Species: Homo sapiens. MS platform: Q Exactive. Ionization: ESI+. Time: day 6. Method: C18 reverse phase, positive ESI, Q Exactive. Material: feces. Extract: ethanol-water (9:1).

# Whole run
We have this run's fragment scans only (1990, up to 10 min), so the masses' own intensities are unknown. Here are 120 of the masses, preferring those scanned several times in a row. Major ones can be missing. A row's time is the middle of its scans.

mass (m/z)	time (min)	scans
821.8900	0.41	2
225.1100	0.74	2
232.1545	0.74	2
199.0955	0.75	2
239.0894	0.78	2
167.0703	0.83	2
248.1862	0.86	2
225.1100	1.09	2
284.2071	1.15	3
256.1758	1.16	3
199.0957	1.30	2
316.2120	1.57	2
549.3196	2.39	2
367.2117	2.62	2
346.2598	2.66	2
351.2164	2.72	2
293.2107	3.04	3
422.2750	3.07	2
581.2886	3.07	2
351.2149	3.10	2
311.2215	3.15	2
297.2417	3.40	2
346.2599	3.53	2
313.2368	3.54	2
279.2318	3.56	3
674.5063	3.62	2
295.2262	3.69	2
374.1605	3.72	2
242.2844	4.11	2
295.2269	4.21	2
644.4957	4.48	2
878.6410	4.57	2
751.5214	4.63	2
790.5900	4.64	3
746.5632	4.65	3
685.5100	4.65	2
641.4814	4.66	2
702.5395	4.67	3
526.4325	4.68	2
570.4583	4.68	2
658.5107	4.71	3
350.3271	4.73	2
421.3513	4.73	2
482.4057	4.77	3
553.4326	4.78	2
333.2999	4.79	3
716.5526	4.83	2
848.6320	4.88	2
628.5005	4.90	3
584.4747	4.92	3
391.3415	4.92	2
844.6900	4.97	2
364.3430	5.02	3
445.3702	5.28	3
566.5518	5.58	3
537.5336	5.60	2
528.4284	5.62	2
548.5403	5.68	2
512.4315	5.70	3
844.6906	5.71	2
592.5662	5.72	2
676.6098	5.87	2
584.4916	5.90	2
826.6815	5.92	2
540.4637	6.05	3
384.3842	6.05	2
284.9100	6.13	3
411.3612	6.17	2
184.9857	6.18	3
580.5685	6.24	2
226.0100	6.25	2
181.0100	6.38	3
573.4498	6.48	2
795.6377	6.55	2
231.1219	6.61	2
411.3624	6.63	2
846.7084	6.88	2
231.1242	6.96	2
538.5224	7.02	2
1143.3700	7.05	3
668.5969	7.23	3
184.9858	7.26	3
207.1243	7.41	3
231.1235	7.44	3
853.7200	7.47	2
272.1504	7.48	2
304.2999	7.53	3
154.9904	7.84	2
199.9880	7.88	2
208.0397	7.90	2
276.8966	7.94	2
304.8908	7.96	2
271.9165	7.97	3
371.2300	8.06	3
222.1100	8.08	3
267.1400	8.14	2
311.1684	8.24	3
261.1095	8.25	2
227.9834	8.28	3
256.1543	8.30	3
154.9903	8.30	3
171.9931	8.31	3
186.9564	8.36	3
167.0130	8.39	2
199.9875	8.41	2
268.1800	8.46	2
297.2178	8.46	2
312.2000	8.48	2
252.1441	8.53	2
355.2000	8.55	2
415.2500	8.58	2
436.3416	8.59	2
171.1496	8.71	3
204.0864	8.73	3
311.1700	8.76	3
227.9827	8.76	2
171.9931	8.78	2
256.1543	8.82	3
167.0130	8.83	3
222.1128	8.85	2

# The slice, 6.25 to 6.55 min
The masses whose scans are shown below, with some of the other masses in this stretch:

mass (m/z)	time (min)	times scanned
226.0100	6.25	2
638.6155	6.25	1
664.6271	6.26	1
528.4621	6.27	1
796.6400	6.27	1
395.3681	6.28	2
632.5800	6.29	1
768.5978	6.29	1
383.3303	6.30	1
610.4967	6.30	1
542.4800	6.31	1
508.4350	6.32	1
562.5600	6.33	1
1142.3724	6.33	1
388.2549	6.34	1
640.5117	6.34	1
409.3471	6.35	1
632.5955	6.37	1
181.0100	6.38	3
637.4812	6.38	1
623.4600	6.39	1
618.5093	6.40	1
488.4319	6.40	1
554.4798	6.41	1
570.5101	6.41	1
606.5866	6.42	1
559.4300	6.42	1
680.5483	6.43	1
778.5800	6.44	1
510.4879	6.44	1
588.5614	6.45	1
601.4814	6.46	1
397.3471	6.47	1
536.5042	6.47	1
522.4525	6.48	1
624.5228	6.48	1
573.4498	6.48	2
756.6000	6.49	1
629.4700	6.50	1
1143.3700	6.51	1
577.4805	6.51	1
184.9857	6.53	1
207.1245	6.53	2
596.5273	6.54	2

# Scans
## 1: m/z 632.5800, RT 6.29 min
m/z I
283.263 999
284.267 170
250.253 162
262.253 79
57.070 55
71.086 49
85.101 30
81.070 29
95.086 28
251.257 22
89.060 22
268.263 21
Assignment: Tentative composition C37H78NO6+.
Chance of each structure for C37H74O6 [M+NH4]+:
CCCCCCCCCCCCCCCC(=O)OCCOCCOCCOCCOCCCCCCCCCCCCC 0.27
something else 0.73
Peaks:
283.263 C18H35O2+
262.253 C18H32N+
250.253 C17H32N+
71.086 C5H11+
57.070 C4H9+

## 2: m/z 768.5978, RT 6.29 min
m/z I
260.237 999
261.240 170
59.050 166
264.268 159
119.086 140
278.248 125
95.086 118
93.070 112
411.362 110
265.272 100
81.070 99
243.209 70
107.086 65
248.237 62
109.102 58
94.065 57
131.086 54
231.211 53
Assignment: Tentatively the lipid HexCer 38:3;O3 (C44H81NO9, [M+H]+). This scan alone may not settle the call.
Peaks:
411.362 C29H47O+
278.248 C18H32NO+
264.268 C18H34N+
260.237 C18H30N+
248.237 C17H30N+
231.211 C17H27+
131.086 C10H11+
119.086 C9H11+
109.102 C8H13+
107.086 C8H11+
95.086 C7H11+
94.065 C6H8N+
93.070 C7H9+
81.070 C6H9+
59.050 C3H7O+

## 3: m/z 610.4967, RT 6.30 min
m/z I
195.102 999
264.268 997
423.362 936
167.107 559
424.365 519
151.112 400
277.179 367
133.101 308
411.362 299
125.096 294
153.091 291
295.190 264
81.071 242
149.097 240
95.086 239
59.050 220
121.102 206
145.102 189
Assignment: Small ions: 149.097 C10H13O+, 145.102 C11H13+, 133.101 C10H13+, 121.102 C9H13+, 95.086 C7H11+, 81.071 C6H9+, 59.050 C3H7O+.

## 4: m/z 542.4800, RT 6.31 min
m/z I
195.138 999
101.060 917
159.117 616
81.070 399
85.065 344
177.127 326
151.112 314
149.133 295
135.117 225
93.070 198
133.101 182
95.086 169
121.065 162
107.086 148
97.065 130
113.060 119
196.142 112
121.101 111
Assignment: Candidate ion formulas, none certain: C32H64NO5+, score 0.57. If right, neutral C32H60O5, [M+NH4]+. Under C32H64NO5+: assigned ions: 195.138 C12H19O2+, 177.127 C12H17O+, 159.117 C12H15+, 151.112 C10H15O+, 149.133 C11H17+, 135.117 C10H15+, 133.101 C10H13+, 121.101 C9H13+, 121.065 C8H9O+, 113.060 C6H9O2+, 107.086 C8H11+, 101.060 C5H9O2+, 97.065 C6H9O+, 95.086 C7H11+, 93.070 C7H9+, 85.065 C5H9O+, 81.070 C6H9+.

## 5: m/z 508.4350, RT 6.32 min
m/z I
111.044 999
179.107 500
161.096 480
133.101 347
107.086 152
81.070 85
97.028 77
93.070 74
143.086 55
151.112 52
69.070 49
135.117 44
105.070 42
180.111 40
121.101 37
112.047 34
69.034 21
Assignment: Likely formula C31H54O4 ([M+NH4]+, ion C31H58NO4+).
Peaks:
179.107 C11H15O2+
161.096 C11H13O+
151.112 C10H15O+
143.086 C11H11+
135.117 C10H15+
133.101 C10H13+
111.044 C6H7O2+
107.086 C8H11+
105.070 C8H9+
97.028 C5H5O2+
93.070 C7H9+
81.070 C6H9+
69.070 C5H9+

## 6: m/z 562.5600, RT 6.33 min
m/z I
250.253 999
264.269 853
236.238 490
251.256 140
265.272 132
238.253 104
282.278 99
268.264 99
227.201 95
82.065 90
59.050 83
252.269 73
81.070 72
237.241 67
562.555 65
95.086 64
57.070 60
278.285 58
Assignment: Small ions: 95.086 C7H11+, 82.065 C5H8N+, 81.070 C6H9+, 59.050 C3H7O+, 57.070 C4H9+. Candidate ion formulas, none certain: C37H72NO2+, score 0.23.

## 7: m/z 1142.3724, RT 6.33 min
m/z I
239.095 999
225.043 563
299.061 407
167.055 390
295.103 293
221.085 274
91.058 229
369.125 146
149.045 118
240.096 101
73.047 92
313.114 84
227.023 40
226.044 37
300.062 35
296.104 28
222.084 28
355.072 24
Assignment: Reads as siloxane background ion.

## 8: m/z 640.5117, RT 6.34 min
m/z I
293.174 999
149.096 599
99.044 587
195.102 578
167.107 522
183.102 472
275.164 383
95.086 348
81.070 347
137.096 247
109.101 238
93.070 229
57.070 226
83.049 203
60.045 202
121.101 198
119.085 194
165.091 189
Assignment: Small ions: 121.101 C9H13+, 119.085 C9H11+, 109.101 C8H13+, 95.086 C7H11+, 93.070 C7H9+, 81.070 C6H9+, 60.045 C2H6NO+, 57.070 C4H9+. Candidate ion formulas, none certain: C37H70NO7+, score 0.20.

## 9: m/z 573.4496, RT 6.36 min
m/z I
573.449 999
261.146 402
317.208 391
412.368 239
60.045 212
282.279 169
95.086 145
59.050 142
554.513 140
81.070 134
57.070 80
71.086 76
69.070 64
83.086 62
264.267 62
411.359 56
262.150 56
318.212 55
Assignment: Tentative composition C36H61O5+. This scan alone may not settle the call.

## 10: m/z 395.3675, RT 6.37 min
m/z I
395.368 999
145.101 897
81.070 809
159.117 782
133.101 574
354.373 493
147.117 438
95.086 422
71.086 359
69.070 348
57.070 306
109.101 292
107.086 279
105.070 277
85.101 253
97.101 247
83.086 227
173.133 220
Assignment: Likely formula C29H50O2 ([M+H-2H2O]+, ion C29H47+).
Peaks:
395.368 C29H47+ precursor
173.133 C13H17+
159.117 C12H15+
147.117 C11H15+
145.101 C11H13+
133.101 C10H13+
109.101 C8H13+
107.086 C8H11+
105.070 C8H9+
97.101 C7H13+
95.086 C7H11+
85.101 C6H13+
83.086 C6H11+
81.070 C6H9+
71.086 C5H11+
69.070 C5H9+
57.070 C4H9+

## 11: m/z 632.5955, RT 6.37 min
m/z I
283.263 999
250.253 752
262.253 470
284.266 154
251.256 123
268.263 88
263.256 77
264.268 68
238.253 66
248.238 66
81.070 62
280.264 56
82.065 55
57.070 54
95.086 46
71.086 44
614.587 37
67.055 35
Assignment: Tentatively the lipid Cer 41:3;O2 (C41H77NO3, [M+H]+). This scan alone may not settle the call.
Peaks:
283.263 C18H35O2+
280.264 C18H34NO+
268.263 C17H34NO+
264.268 C18H34N+
262.253 C18H32N+
250.253 C17H32N+
248.238 C17H30N+
238.253 C16H32N+
95.086 C7H11+
82.065 C5H8N+
81.070 C6H9+
71.086 C5H11+
57.070 C4H9+

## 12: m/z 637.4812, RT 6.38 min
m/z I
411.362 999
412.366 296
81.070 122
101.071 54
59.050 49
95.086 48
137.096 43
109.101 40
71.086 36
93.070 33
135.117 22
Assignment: Small ions: 101.071 C4H9N2O+, 81.070 C6H9+. Candidate ion formulas, none certain: C36H65N2O7+, score 0.10.

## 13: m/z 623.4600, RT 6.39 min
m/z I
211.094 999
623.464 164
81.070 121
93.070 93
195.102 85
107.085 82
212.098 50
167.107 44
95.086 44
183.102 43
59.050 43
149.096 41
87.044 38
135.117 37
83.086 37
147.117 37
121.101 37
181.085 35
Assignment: Tentative composition C38H64NaO5+. This ion alone may not settle the call.
Peaks:
623.464 C38H64NaO5+ precursor
211.094 C9H16NaO4+
195.102 C11H15O3+
183.102 C10H15O3+
167.107 C10H15O2+
149.096 C10H13O+
107.085 C8H11+
95.086 C7H11+
93.070 C7H9+
81.070 C6H9+
59.050 C3H7O+

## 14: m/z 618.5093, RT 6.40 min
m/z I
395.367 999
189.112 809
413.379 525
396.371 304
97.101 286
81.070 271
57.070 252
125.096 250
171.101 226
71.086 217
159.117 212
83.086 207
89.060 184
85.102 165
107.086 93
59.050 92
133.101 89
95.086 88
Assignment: Likely formula C38H64O5 ([M+NH4]+, ion C38H68NO5+).
Peaks:
413.379 C29H49O+
395.367 C29H47+
189.112 C9H17O4+
171.101 C9H15O3+
159.117 C12H15+
133.101 C10H13+
125.096 C8H13O+
107.086 C8H11+
97.101 C7H13+
95.086 C7H11+
85.102 C6H13+
83.086 C6H11+
81.070 C6H9+
71.086 C5H11+
59.050 C3H7O+
57.070 C4H9+

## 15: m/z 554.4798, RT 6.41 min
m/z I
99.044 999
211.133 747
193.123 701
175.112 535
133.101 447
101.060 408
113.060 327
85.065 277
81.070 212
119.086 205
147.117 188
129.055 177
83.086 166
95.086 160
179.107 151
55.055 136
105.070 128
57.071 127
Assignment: Candidate ion formulas, none certain: C33H64NO5+, score 0.75. If right, neutral C33H60O5, [M+NH4]+. Under C33H64NO5+: peaks explained: 211.133 C12H19O3+, 193.123 C12H17O2+, 179.107 C11H15O2+, 175.112 C12H15O+, 147.117 C11H15+, 133.101 C10H13+, 129.055 C6H9O3+, 119.086 C9H11+, 113.060 C6H9O2+, 105.070 C8H9+, 101.060 C5H9O2+, 99.044 C5H7O2+, 95.086 C7H11+, 85.065 C5H9O+, 83.086 C6H11+, 81.070 C6H9+, 57.071 C4H9+, 55.055 C4H7+.

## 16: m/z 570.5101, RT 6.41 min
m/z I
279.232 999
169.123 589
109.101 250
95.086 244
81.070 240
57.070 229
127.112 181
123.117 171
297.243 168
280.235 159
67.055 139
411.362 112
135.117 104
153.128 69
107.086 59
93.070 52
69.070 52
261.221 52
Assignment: Tentative composition C34H68NO5+.
Peaks:
297.243 C18H33O3+
279.232 C18H31O2+
261.221 C18H29O+
169.123 C10H17O2+
153.128 C10H17O+
135.117 C10H15+
127.112 C8H15O+
123.117 C9H15+
109.101 C8H13+
107.086 C8H11+
95.086 C7H11+
93.070 C7H9+
81.070 C6H9+
69.070 C5H9+
67.055 C5H7+
57.070 C4H9+

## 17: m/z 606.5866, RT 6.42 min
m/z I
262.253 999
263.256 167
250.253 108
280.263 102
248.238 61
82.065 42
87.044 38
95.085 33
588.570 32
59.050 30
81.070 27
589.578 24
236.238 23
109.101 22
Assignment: Tentatively the lipid Cer 39:2;O2 (C39H75NO3, [M+H]+).
Peaks:
280.263 C18H34NO+
262.253 C18H32N+
250.253 C17H32N+
248.238 C17H30N+
82.065 C5H8N+

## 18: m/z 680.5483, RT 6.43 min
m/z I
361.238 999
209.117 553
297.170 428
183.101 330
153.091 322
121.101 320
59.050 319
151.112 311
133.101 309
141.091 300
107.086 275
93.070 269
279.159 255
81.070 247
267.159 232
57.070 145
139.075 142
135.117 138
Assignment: Small ions: 135.117 C10H15+, 133.101 C10H13+, 121.101 C9H13+, 107.086 C8H11+, 93.070 C7H9+, 81.070 C6H9+, 59.050 C3H7O+, 57.070 C4H9+. Candidate ion formulas, none certain: C40H74NO7+, score 0.49.

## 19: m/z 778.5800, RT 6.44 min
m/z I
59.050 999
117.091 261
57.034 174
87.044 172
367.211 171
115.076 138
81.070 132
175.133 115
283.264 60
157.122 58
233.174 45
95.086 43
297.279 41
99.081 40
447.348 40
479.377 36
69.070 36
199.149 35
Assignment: Likely the lipid HexCer 37:2;O3 (C43H81NO9, [M+Na]+). This ion alone may not settle the call.
Peaks:
297.279 C19H37O2+
283.264 C18H35O2+
233.174 C12H25O4+
175.133 C9H19O3+
157.122 C9H17O2+
117.091 C6H13O2+
115.076 C6H11O2+
99.081 C6H11O+
95.086 C7H11+
87.044 C4H7O2+
81.070 C6H9+
59.050 C3H7O+
57.034 C3H5O+

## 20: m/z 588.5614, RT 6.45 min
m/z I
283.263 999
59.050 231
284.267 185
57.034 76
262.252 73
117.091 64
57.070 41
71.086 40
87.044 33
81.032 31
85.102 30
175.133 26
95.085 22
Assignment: Small ions: 59.050 C3H7O+, 57.034 C3H5O+.

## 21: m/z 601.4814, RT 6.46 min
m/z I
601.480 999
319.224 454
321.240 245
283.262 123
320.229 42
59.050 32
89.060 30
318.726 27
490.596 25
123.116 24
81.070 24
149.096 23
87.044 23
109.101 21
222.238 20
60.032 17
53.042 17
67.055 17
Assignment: Tentative composition C38H65O5+. This ion alone may not settle the call.

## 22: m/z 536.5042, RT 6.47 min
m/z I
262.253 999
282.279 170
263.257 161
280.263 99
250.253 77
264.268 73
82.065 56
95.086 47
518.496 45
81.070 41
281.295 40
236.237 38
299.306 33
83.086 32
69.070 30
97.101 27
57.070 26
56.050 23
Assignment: Tentatively the lipid Cer 34:2;O2 (C34H65NO3, [M+H]+).
Peaks:
518.496 C34H64NO2+ (loss of H2O)
282.279 C18H36NO+
280.263 C18H34NO+
264.268 C18H34N+
262.253 C18H32N+
250.253 C17H32N+
95.086 C7H11+
82.065 C5H8N+
81.070 C6H9+

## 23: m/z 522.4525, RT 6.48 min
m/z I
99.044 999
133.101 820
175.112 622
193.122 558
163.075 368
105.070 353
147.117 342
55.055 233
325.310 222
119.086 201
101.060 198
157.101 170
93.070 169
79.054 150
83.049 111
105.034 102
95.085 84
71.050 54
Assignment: Candidate ion formulas, none certain: C32H60NO4+, score 0.82. Under C32H60NO4+: peaks explained: 325.310 C21H41O2+, 193.122 C12H17O2+, 175.112 C12H15O+, 163.075 C10H11O2+, 157.101 C12H13+, 147.117 C11H15+, 133.101 C10H13+, 119.086 C9H11+, 105.070 C8H9+, 105.034 C7H5O+, 101.060 C5H9O2+, 99.044 C5H7O2+, 95.085 C7H11+, 93.070 C7H9+, 83.049 C5H7O+, 79.054 C6H7+, 71.050 C4H7O+, 55.055 C4H7+.

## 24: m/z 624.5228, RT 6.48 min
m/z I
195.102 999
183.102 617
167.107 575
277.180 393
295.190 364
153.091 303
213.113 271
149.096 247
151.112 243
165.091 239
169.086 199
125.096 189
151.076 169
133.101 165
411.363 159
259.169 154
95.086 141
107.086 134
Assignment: Tentative composition C37H70NO6+.
Peaks:
295.190 C17H27O4+
277.180 C17H25O3+
259.169 C17H23O2+
213.113 C11H17O4+
195.102 C11H15O3+
183.102 C10H15O3+
169.086 C9H13O3+
167.107 C10H15O2+
165.091 C10H13O2+
153.091 C9H13O2+
151.112 C10H15O+
151.076 C9H11O2+
149.096 C10H13O+
133.101 C10H13+
125.096 C8H13O+
107.086 C8H11+
95.086 C7H11+

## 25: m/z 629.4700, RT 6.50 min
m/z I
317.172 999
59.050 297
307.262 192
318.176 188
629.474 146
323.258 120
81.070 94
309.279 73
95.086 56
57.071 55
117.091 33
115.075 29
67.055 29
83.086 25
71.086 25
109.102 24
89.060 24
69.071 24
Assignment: Small ions: 95.086 C7H11+, 81.070 C6H9+, 59.050 C3H7O+, 57.071 C4H9+.

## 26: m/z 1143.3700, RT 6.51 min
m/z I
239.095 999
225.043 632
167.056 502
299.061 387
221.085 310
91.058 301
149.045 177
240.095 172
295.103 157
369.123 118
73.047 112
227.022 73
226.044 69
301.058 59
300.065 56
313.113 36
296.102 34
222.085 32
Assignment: Reads as siloxane background ion.

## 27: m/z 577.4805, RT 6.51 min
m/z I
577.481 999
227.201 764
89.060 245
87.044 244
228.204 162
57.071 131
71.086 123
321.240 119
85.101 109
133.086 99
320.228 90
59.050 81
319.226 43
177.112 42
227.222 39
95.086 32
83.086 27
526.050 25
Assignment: Small ions: 89.060 C4H9O2+, 87.044 C4H7O2+, 85.101 C6H13+, 71.086 C5H11+, 59.050 C3H7O+, 57.071 C4H9+. Commonly read as 89.060 (polyethylene glycol unit), though other structures fit. Candidate ion formulas, none certain: C31H65N2O7+, score 0.09.

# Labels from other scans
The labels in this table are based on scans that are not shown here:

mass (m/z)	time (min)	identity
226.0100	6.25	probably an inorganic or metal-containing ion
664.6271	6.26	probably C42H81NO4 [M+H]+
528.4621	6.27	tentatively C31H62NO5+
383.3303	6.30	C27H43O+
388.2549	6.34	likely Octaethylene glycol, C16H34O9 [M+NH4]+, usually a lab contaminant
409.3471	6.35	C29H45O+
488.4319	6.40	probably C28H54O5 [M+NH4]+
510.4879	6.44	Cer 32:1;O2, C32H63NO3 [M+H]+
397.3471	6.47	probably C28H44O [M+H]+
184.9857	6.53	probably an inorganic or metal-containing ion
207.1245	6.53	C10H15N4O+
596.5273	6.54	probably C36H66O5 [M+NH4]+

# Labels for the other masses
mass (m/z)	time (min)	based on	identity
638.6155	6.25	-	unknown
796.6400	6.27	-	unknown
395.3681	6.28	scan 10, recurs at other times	probably C29H50O2 [M+H-2H2O]+ (perhaps background, or a peak's tail)
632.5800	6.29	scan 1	tentatively C37H78NO6+
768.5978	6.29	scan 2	tentatively HexCer 38:3;O3, C44H81NO9 [M+H]+
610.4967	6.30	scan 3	unknown
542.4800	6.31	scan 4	unknown
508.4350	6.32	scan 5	probably C31H54O4 [M+NH4]+
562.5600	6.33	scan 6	unknown
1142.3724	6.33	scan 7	probably a siloxane background ion
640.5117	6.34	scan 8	unknown
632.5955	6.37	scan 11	tentatively Cer 41:3;O2, C41H77NO3 [M+H]+
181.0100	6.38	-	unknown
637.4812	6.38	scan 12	unknown
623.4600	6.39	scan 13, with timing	probably [M+Na]+ of the molecule that gives 618.5093 (C38H64O5)
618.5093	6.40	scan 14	probably C38H64O5 [M+NH4]+
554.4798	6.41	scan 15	unknown
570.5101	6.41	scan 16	tentatively C34H68NO5+
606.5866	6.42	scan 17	tentatively Cer 39:2;O2, C39H75NO3 [M+H]+
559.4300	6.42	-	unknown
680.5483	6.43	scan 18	unknown
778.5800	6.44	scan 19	likely HexCer 37:2;O3, C43H81NO9 [M+Na]+
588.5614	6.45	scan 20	unknown
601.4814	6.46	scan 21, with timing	tentatively C38H65O5+, though it may just be [M+Na]+ of the molecule that gives 596.5273 (C36H66O5)
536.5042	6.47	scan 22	tentatively Cer 34:2;O2, C34H65NO3 [M+H]+
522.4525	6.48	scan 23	unknown
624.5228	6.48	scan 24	tentatively C37H70NO6+
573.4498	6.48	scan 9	tentatively C36H61O5+
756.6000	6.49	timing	probably [M+H]+ of the molecule that gives 778.5800 (likely HexCer 37:2;O3)
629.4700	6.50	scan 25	unknown
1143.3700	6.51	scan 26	probably a siloxane background ion
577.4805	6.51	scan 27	unknown

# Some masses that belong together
- At 6.40 min, 2 masses probably come from one molecule, C38H64O5: 618.5093 [M+NH4]+ and 623.4600 [M+Na]+.
- At 6.44 min, 2 masses probably come from one molecule, likely HexCer 37:2;O3 (C43H81NO9): 778.5800 [M+Na]+ and 756.6000 [M+H]+.